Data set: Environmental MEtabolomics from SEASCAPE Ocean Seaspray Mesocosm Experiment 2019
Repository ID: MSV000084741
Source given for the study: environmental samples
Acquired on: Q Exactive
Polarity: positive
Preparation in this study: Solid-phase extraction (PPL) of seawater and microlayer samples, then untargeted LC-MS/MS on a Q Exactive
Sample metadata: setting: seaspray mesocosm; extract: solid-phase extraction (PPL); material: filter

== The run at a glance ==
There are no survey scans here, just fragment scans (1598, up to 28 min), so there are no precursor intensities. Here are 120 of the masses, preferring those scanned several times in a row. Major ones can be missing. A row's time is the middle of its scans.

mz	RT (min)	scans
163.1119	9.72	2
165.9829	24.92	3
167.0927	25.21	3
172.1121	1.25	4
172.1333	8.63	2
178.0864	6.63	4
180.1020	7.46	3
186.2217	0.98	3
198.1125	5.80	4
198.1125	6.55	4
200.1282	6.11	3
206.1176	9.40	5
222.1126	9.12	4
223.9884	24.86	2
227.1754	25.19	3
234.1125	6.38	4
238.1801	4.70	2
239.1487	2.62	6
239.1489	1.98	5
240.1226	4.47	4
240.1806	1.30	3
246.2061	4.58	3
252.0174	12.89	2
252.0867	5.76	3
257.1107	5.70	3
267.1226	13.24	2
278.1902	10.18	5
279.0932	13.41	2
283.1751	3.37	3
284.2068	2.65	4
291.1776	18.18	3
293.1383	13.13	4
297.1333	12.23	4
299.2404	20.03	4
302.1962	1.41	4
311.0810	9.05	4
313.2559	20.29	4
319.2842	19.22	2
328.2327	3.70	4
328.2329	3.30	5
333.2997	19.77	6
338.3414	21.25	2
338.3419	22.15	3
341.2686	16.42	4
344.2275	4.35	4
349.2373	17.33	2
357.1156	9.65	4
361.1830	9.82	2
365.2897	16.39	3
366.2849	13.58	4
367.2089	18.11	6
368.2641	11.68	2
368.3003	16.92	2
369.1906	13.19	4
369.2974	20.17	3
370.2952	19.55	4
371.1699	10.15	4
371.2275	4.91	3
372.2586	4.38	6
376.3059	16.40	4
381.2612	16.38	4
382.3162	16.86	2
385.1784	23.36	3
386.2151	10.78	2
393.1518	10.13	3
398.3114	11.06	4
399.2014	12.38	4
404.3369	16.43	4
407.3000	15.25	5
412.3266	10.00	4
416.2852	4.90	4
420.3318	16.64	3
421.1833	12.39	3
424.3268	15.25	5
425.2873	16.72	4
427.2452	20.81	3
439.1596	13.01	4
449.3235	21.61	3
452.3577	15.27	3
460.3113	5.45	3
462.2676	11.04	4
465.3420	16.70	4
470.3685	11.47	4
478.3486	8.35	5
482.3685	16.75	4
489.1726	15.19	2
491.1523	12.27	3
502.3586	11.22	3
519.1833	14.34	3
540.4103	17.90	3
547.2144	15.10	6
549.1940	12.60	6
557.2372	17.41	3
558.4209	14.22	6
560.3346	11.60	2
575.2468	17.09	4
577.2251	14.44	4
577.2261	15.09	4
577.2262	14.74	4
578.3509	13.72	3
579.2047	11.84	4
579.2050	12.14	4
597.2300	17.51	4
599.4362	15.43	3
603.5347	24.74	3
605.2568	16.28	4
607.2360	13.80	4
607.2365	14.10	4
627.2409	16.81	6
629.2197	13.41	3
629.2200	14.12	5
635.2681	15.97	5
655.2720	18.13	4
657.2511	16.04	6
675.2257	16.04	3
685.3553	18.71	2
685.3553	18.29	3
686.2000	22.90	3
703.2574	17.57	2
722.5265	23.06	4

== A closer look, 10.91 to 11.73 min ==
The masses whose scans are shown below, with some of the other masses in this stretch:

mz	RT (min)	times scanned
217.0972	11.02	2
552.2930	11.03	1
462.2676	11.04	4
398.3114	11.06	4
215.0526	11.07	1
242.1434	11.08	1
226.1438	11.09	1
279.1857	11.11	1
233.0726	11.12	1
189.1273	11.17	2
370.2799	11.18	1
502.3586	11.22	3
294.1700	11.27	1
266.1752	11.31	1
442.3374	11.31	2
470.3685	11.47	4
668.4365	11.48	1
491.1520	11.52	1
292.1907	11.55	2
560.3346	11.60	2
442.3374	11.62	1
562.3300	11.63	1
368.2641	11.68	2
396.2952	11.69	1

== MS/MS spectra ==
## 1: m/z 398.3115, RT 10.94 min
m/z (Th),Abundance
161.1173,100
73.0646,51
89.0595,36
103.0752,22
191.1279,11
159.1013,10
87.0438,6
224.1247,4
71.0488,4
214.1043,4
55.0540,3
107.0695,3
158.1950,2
By mass alone: 161.1173 C8H17O3+, 159.1013 C8H15O3+, 103.0752 C5H11O2+, 89.0595 C4H9O2+, 87.0438 C4H7O2+, 73.0646 C4H9O+. Formula: undetermined. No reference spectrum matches.

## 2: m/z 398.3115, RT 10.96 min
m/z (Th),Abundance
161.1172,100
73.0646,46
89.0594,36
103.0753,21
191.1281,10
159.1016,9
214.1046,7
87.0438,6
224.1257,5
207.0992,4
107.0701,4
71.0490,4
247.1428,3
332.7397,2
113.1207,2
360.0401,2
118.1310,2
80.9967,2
By mass alone: 161.1172 C8H17O3+, 159.1016 C8H15O3+, 103.0753 C5H11O2+, 89.0594 C4H9O2+, 87.0438 C4H7O2+, 73.0646 C4H9O+. Formula: undetermined. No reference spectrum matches.

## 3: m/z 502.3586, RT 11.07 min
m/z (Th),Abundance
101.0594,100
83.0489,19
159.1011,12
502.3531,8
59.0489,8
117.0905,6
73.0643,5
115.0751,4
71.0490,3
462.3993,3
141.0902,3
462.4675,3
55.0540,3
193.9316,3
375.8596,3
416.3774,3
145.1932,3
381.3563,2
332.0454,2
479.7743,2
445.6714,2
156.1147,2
Tentative composition C23H52NO10+.
Fragment ions: m/z 59.0489 C3H7O+; m/z 73.0643 C4H9O+; m/z 83.0489 C5H7O+; m/z 101.0594 C5H9O2+; m/z 117.0905 C6H13O2+; m/z 159.1011 C8H15O3+; m/z 502.3531 precursor

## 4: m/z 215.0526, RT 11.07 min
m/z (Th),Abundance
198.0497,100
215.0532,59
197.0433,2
Ion formula C13H11OS+; adduct and structure open.
Chance of each structure for C13H10OS [M+H]+: 0.18 9H-thioxanthene 10-oxide, O=S1c2ccccc2Cc2ccccc21; 0.09 1-methyldibenzothiophene 5-oxide, Cc1cccc2c1-c1ccccc1S2=O; 0.08 2-methyldibenzothiophene 5-oxide, Cc1ccc2c(c1)-c1ccccc1S2=O; 0.65 something else
Fragment ions: m/z 198.0497 C13H10S+•; m/z 215.0532 precursor

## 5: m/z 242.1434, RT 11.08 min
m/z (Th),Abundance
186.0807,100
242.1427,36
[M+H]+ of C10H19N5S, probably Terbutryn, CCNc1nc(NC(C)(C)C)nc(SC)n1. Class: Triazines. This scan alone may not settle the call.
Chance of each structure for C10H19N5S [M+H]+: 0.88 Terbutryn, CCNc1nc(NC(C)(C)C)nc(SC)n1; 0.12 something else
Fragment ions: m/z 186.0807 C6H12N5S+; m/z 242.1427 precursor

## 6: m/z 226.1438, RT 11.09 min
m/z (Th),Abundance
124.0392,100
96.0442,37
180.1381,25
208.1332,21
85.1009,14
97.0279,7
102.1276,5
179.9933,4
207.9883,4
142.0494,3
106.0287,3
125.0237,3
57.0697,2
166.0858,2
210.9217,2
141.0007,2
Likely formula C12H19NO3 ([M+H]+, ion C12H20NO3+).
Fragment ions: m/z 85.1009 C6H13+; m/z 96.0442 C5H6NO+; m/z 97.0279 C5H5O2+; m/z 102.1276 C6H16N+; m/z 124.0392 C6H6NO2+; m/z 180.1381 C11H18NO+; m/z 208.1332 C12H18NO2+

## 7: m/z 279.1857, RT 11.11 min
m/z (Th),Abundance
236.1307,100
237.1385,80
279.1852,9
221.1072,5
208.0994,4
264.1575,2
Likely formula C19H22N2 ([M+H]+, ion C19H23N2+).
Chance of each structure for C19H22N2 [M+H]+: 0.10 CCN(c1ccc(-c2cc3ccccc3[nH]2)cc1)C(C)C (in silico); 0.90 something else
Fragment ions: m/z 221.1072 C15H13N2+; m/z 236.1307 C16H16N2+•; m/z 237.1385 C16H17N2+; m/z 279.1852 precursor

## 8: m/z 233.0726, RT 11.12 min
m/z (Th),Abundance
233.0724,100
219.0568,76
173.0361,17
[M+H]+ of C13H13O2P, probably [methoxy(phenyl)phosphoryl]benzene, COP(=O)(c1ccccc1)c1ccccc1.
Chance of each structure for C13H13O2P [M+H]+: 0.71 [methoxy(phenyl)phosphoryl]benzene, COP(=O)(c1ccccc1)c1ccccc1; 0.29 something else
Fragment ions: m/z 219.0568 C12H12O2P+; m/z 233.0724 precursor

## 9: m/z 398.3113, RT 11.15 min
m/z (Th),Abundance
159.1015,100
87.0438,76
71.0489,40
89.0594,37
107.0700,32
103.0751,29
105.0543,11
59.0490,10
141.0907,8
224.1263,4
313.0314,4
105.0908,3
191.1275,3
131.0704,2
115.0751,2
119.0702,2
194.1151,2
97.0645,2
Tentative composition C19H44NO7+.
Fragment ions: m/z 59.0490 C3H7O+; m/z 71.0489 C4H7O+; m/z 87.0438 C4H7O2+; m/z 89.0594 C4H9O2+; m/z 103.0751 C5H11O2+; m/z 105.0543 C4H9O3+; m/z 107.0700 C4H11O3+; m/z 141.0907 C8H13O2+; m/z 159.1015 C8H15O3+

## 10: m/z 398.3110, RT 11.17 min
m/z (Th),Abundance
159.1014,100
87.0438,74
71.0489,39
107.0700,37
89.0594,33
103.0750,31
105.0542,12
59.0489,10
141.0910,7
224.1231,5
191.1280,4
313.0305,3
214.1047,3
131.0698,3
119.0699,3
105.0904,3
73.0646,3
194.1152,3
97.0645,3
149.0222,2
Tentative composition C19H44NO7+.
Fragment ions: m/z 59.0489 C3H7O+; m/z 71.0489 C4H7O+; m/z 87.0438 C4H7O2+; m/z 89.0594 C4H9O2+; m/z 103.0750 C5H11O2+; m/z 105.0542 C4H9O3+; m/z 107.0700 C4H11O3+; m/z 141.0910 C8H13O2+; m/z 159.1014 C8H15O3+; m/z 191.1280 C9H19O4+

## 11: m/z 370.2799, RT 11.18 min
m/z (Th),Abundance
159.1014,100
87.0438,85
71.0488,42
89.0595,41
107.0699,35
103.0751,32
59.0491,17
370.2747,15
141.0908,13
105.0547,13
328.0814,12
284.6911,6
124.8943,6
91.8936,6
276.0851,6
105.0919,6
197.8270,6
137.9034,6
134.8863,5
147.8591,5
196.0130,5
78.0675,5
Likely formula C17H36O7 ([M+NH4]+, ion C17H40NO7+).
Fragment ions: m/z 59.0491 C3H7O+; m/z 71.0488 C4H7O+; m/z 87.0438 C4H7O2+; m/z 89.0595 C4H9O2+; m/z 103.0751 C5H11O2+; m/z 105.0547 C4H9O3+; m/z 107.0699 C4H11O3+; m/z 141.0908 C8H13O2+; m/z 159.1014 C8H15O3+

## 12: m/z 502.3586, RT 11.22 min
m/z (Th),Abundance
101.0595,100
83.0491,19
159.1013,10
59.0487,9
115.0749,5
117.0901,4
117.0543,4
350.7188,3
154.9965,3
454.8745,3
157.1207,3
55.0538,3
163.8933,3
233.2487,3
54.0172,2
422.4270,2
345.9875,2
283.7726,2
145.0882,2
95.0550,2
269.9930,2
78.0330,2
Tentative composition C23H52NO10+.
Fragment ions: m/z 59.0487 C3H7O+; m/z 83.0491 C5H7O+; m/z 101.0595 C5H9O2+; m/z 115.0749 C6H11O2+; m/z 159.1013 C8H15O3+

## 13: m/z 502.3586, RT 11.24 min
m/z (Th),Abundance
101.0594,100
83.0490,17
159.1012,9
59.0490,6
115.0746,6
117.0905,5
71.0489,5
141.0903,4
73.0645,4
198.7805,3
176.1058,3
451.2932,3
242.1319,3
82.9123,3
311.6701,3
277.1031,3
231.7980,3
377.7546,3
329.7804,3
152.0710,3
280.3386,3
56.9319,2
Tentative composition C23H52NO10+.
Fragment ions: m/z 59.0490 C3H7O+; m/z 71.0489 C4H7O+; m/z 83.0490 C5H7O+; m/z 101.0594 C5H9O2+; m/z 115.0746 C6H11O2+; m/z 117.0905 C6H13O2+; m/z 141.0903 C8H13O2+; m/z 159.1012 C8H15O3+

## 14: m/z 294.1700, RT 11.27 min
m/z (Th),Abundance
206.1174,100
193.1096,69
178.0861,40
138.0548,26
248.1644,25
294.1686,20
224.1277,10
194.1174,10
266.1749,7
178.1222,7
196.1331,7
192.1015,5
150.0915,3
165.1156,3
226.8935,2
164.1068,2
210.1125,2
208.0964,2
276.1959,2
Ion formula C16H24NO4+; adduct and structure open.
Fragment ions: m/z 138.0548 C7H8NO2+; m/z 178.0861 C10H12NO2+; m/z 178.1222 C11H16NO+; m/z 192.1015 C11H14NO2+; m/z 193.1096 C11H15NO2+•; m/z 194.1174 C11H16NO2+; m/z 196.1331 C11H18NO2+; m/z 206.1174 C12H16NO2+; m/z 224.1277 C12H18NO3+; m/z 248.1644 C15H22NO2+; m/z 266.1749 C15H24NO3+; m/z 294.1686 precursor

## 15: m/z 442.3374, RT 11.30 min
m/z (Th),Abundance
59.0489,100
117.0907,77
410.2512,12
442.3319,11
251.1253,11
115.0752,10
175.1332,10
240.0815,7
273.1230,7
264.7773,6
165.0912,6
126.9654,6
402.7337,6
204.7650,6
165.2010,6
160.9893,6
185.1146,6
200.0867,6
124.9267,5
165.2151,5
[M+NH4]+ of C21H44O8, probably PPG (7), CC(O)COC(C)COC(C)COC(C)COC(C)COC(C)COC(C)CO. Class: Organooxygen compounds. This scan alone may not settle the call.
Chance of each structure for C21H44O8 [M+NH4]+: 0.86 PPG (7), CC(O)COC(C)COC(C)COC(C)COC(C)COC(C)COC(C)CO; 0.14 something else
Fragment ions: m/z 59.0489 C3H7O+; m/z 115.0752 C6H11O2+; m/z 117.0907 C6H13O2+; m/z 165.0912 C10H13O2+; m/z 175.1332 C9H19O3+; m/z 442.3319 precursor

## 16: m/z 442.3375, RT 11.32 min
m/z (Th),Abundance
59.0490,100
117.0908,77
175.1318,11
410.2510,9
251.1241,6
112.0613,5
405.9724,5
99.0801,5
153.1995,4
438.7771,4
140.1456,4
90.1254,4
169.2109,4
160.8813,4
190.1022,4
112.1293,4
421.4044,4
[M+NH4]+ of C21H44O8, probably PPG (7), CC(O)COC(C)COC(C)COC(C)COC(C)COC(C)COC(C)CO. Class: Organooxygen compounds. This scan alone may not settle the call.
Chance of each structure for C21H44O8 [M+NH4]+: 0.86 PPG (7), CC(O)COC(C)COC(C)COC(C)COC(C)COC(C)COC(C)CO; 0.14 something else
Fragment ions: m/z 59.0490 C3H7O+; m/z 99.0801 C6H11O+; m/z 117.0908 C6H13O2+; m/z 175.1318 C9H19O3+

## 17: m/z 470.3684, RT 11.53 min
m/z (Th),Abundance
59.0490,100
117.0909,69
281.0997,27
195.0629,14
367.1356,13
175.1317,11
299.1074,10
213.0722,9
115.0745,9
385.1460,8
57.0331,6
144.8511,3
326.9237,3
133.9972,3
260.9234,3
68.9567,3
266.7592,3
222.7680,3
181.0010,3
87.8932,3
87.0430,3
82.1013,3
Likely formula C23H48O8 ([M+NH4]+, ion C23H52NO8+). Class: Organooxygen compounds. This scan alone may not settle the call.
Chance of each structure for C23H48O8 [M+NH4]+: 0.19 CCOC(C)COC(C)COC(C)COC(C)COC(C)COC(C)COC(C)CO; 0.12 CCOCC(C)OCC(C)OCC(C)OCC(C)OCC(C)OCC(C)OCC(C)O; 0.69 something else
Fragment ions: m/z 57.0331 C3H5O+; m/z 59.0490 C3H7O+; m/z 115.0745 C6H11O2+; m/z 117.0909 C6H13O2+; m/z 175.1317 C9H19O3+

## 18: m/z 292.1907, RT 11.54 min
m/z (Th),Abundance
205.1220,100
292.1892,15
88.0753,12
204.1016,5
Likely formula C17H25NO3 ([M+H]+, ion C17H26NO3+).
Fragment ions: m/z 88.0753 C4H10NO+; m/z 204.1016 C12H14NO2+; m/z 205.1220 C13H17O2+; m/z 292.1892 precursor

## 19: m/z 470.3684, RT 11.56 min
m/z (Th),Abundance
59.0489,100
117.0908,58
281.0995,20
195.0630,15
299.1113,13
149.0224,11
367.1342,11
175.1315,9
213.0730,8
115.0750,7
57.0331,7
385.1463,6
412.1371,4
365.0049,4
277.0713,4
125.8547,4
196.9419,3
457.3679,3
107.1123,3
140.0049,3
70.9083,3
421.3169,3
Likely formula C23H48O8 ([M+NH4]+, ion C23H52NO8+). Class: Organooxygen compounds. This scan alone may not settle the call.
Chance of each structure for C23H48O8 [M+NH4]+: 0.19 CCOC(C)COC(C)COC(C)COC(C)COC(C)COC(C)COC(C)CO; 0.12 CCOCC(C)OCC(C)OCC(C)OCC(C)OCC(C)OCC(C)OCC(C)O; 0.69 something else
Fragment ions: m/z 57.0331 C3H5O+; m/z 59.0489 C3H7O+; m/z 115.0750 C6H11O2+; m/z 117.0908 C6H13O2+

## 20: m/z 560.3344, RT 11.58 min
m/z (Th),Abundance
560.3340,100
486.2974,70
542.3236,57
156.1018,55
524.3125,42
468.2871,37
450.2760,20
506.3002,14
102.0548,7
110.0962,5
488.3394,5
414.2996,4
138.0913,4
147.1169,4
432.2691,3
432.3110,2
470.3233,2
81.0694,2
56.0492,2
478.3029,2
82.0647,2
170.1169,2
Precursor loses H2O to 542.3236, 2 H2O to 524.3125. Ranked ion formulas (unconfirmed): C28H51NO8P+, score 0.88; C33H47NNaO5+, score 0.10. Top candidate: [M+H]+ of C28H50NO8P. Assuming C28H51NO8P+: assigned product ions: 542.3236 C28H49NO7P+, 524.3125 C28H47NO6P+, 486.2974 C25H45NO6P+, 468.2871 C25H43NO5P+, 450.2760 C25H41NO4P+, 414.2996 C26H40NO3+, 156.1018 C8H14NO2+, 147.1169 C11H15+, 138.0913 C8H12NO+, 110.0962 C7H12N+, 102.0548 C4H8NO2+. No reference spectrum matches.

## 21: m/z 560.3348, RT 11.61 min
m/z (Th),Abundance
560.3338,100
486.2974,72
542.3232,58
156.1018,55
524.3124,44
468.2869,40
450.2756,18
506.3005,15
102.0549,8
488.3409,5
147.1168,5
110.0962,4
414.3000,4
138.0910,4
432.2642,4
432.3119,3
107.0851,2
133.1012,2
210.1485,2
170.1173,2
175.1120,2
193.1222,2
Precursor loses H2O to 542.3232, 2 H2O to 524.3124. Ranked ion formulas (unconfirmed): C28H51NO8P+, score 0.83; C33H47NNaO5+, score 0.09. Top candidate: [M+H]+ of C28H50NO8P. Assuming C28H51NO8P+: fragment formulas: 542.3232 C28H49NO7P+, 524.3124 C28H47NO6P+, 486.2974 C25H45NO6P+, 468.2869 C25H43NO5P+, 450.2756 C25H41NO4P+, 414.3000 C26H40NO3+, 156.1018 C8H14NO2+, 147.1168 C11H15+, 138.0910 C8H12NO+, 110.0962 C7H12N+, 102.0549 C4H8NO2+. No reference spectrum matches.

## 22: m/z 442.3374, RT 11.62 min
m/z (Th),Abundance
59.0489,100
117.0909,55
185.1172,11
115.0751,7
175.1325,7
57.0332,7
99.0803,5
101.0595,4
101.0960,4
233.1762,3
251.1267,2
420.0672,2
[M+NH4]+ of C21H44O8, probably PPG (7), CC(O)COC(C)COC(C)COC(C)COC(C)COC(C)COC(C)CO. Class: Organooxygen compounds.
Chance of each structure for C21H44O8 [M+NH4]+: 0.84 PPG (7), CC(O)COC(C)COC(C)COC(C)COC(C)COC(C)COC(C)CO; 0.03 CC(O)COCC(C)OCC(C)OCC(C)OCC(C)OCC(C)OCC(C)O; 0.13 something else
Fragment ions: m/z 57.0332 C3H5O+; m/z 59.0489 C3H7O+; m/z 99.0803 C6H11O+; m/z 101.0595 C5H9O2+; m/z 115.0751 C6H11O2+; m/z 117.0909 C6H13O2+; m/z 175.1325 C9H19O3+; m/z 185.1172 C10H17O3+

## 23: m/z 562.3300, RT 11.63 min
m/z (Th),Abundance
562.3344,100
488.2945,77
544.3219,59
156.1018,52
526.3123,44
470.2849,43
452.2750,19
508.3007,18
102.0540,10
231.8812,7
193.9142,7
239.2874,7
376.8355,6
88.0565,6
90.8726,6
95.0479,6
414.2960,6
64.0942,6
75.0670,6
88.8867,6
Ranked ion formulas (unconfirmed): C38H44NO3+, score 0.65. Assuming C38H44NO3+: assigned product ions: 544.3219 C38H42NO2+, 508.3007 C38H38N+, 488.2945 C35H38NO+, 470.2849 C35H36N+, 156.1018 C8H14NO2+, 102.0540 C4H8NO2+. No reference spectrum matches.

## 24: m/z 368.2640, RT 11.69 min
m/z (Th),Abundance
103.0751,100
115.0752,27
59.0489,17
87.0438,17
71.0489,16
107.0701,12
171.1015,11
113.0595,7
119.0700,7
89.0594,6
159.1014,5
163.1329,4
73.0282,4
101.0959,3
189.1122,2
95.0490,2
Likely formula C17H34O7 ([M+NH4]+, ion C17H38NO7+). Class: Organooxygen compounds.
Fragment ions: m/z 59.0489 C3H7O+; m/z 71.0489 C4H7O+; m/z 87.0438 C4H7O2+; m/z 89.0594 C4H9O2+; m/z 103.0751 C5H11O2+; m/z 107.0701 C4H11O3+; m/z 113.0595 C6H9O2+; m/z 115.0752 C6H11O2+; m/z 119.0700 C5H11O3+; m/z 159.1014 C8H15O3+; m/z 171.1015 C9H15O3+

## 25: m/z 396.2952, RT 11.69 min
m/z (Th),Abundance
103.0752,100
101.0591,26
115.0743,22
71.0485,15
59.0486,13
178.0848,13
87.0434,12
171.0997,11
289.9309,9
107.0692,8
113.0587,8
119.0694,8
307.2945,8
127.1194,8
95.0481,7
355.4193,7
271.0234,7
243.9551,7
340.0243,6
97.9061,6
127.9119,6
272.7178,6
Tentative composition C19H42NO7+. This spectrum alone may not be enough to confirm it.
Fragment ions: m/z 59.0486 C3H7O+; m/z 71.0485 C4H7O+; m/z 87.0434 C4H7O2+; m/z 95.0481 C6H7O+; m/z 101.0591 C5H9O2+; m/z 103.0752 C5H11O2+; m/z 107.0692 C4H11O3+; m/z 113.0587 C6H9O2+; m/z 115.0743 C6H11O2+; m/z 119.0694 C5H11O3+

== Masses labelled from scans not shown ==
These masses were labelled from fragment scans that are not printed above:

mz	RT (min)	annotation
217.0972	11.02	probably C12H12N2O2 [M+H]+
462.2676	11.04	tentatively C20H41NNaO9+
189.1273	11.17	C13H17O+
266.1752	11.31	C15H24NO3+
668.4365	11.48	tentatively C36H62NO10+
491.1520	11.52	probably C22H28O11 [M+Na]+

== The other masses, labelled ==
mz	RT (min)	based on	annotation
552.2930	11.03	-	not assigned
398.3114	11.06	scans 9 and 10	tentatively C19H44NO7+
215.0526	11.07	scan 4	C13H11OS+
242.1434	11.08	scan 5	likely Terbutryn, C10H19N5S [M+H]+
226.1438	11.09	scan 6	probably C12H19NO3 [M+H]+
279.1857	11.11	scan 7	probably C19H22N2 [M+H]+
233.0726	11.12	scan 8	likely [methoxy(phenyl)phosphoryl]benzene, C13H13O2P [M+H]+, usually a lab contaminant
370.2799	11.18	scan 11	probably C17H36O7 [M+NH4]+
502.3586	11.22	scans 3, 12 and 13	tentatively C23H52NO10+
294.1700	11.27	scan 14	C16H24NO4+
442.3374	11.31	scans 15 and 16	likely PPG (7), C21H44O8 [M+NH4]+, usually a lab contaminant
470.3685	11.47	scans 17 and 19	probably C23H48O8 [M+NH4]+
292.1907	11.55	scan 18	probably C17H25NO3 [M+H]+
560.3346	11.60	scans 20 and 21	not assigned
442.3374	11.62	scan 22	likely PPG (7), C21H44O8 [M+NH4]+, usually a lab contaminant
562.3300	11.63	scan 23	not assigned
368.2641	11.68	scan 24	probably C17H34O7 [M+NH4]+
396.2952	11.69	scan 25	tentatively C19H42NO7+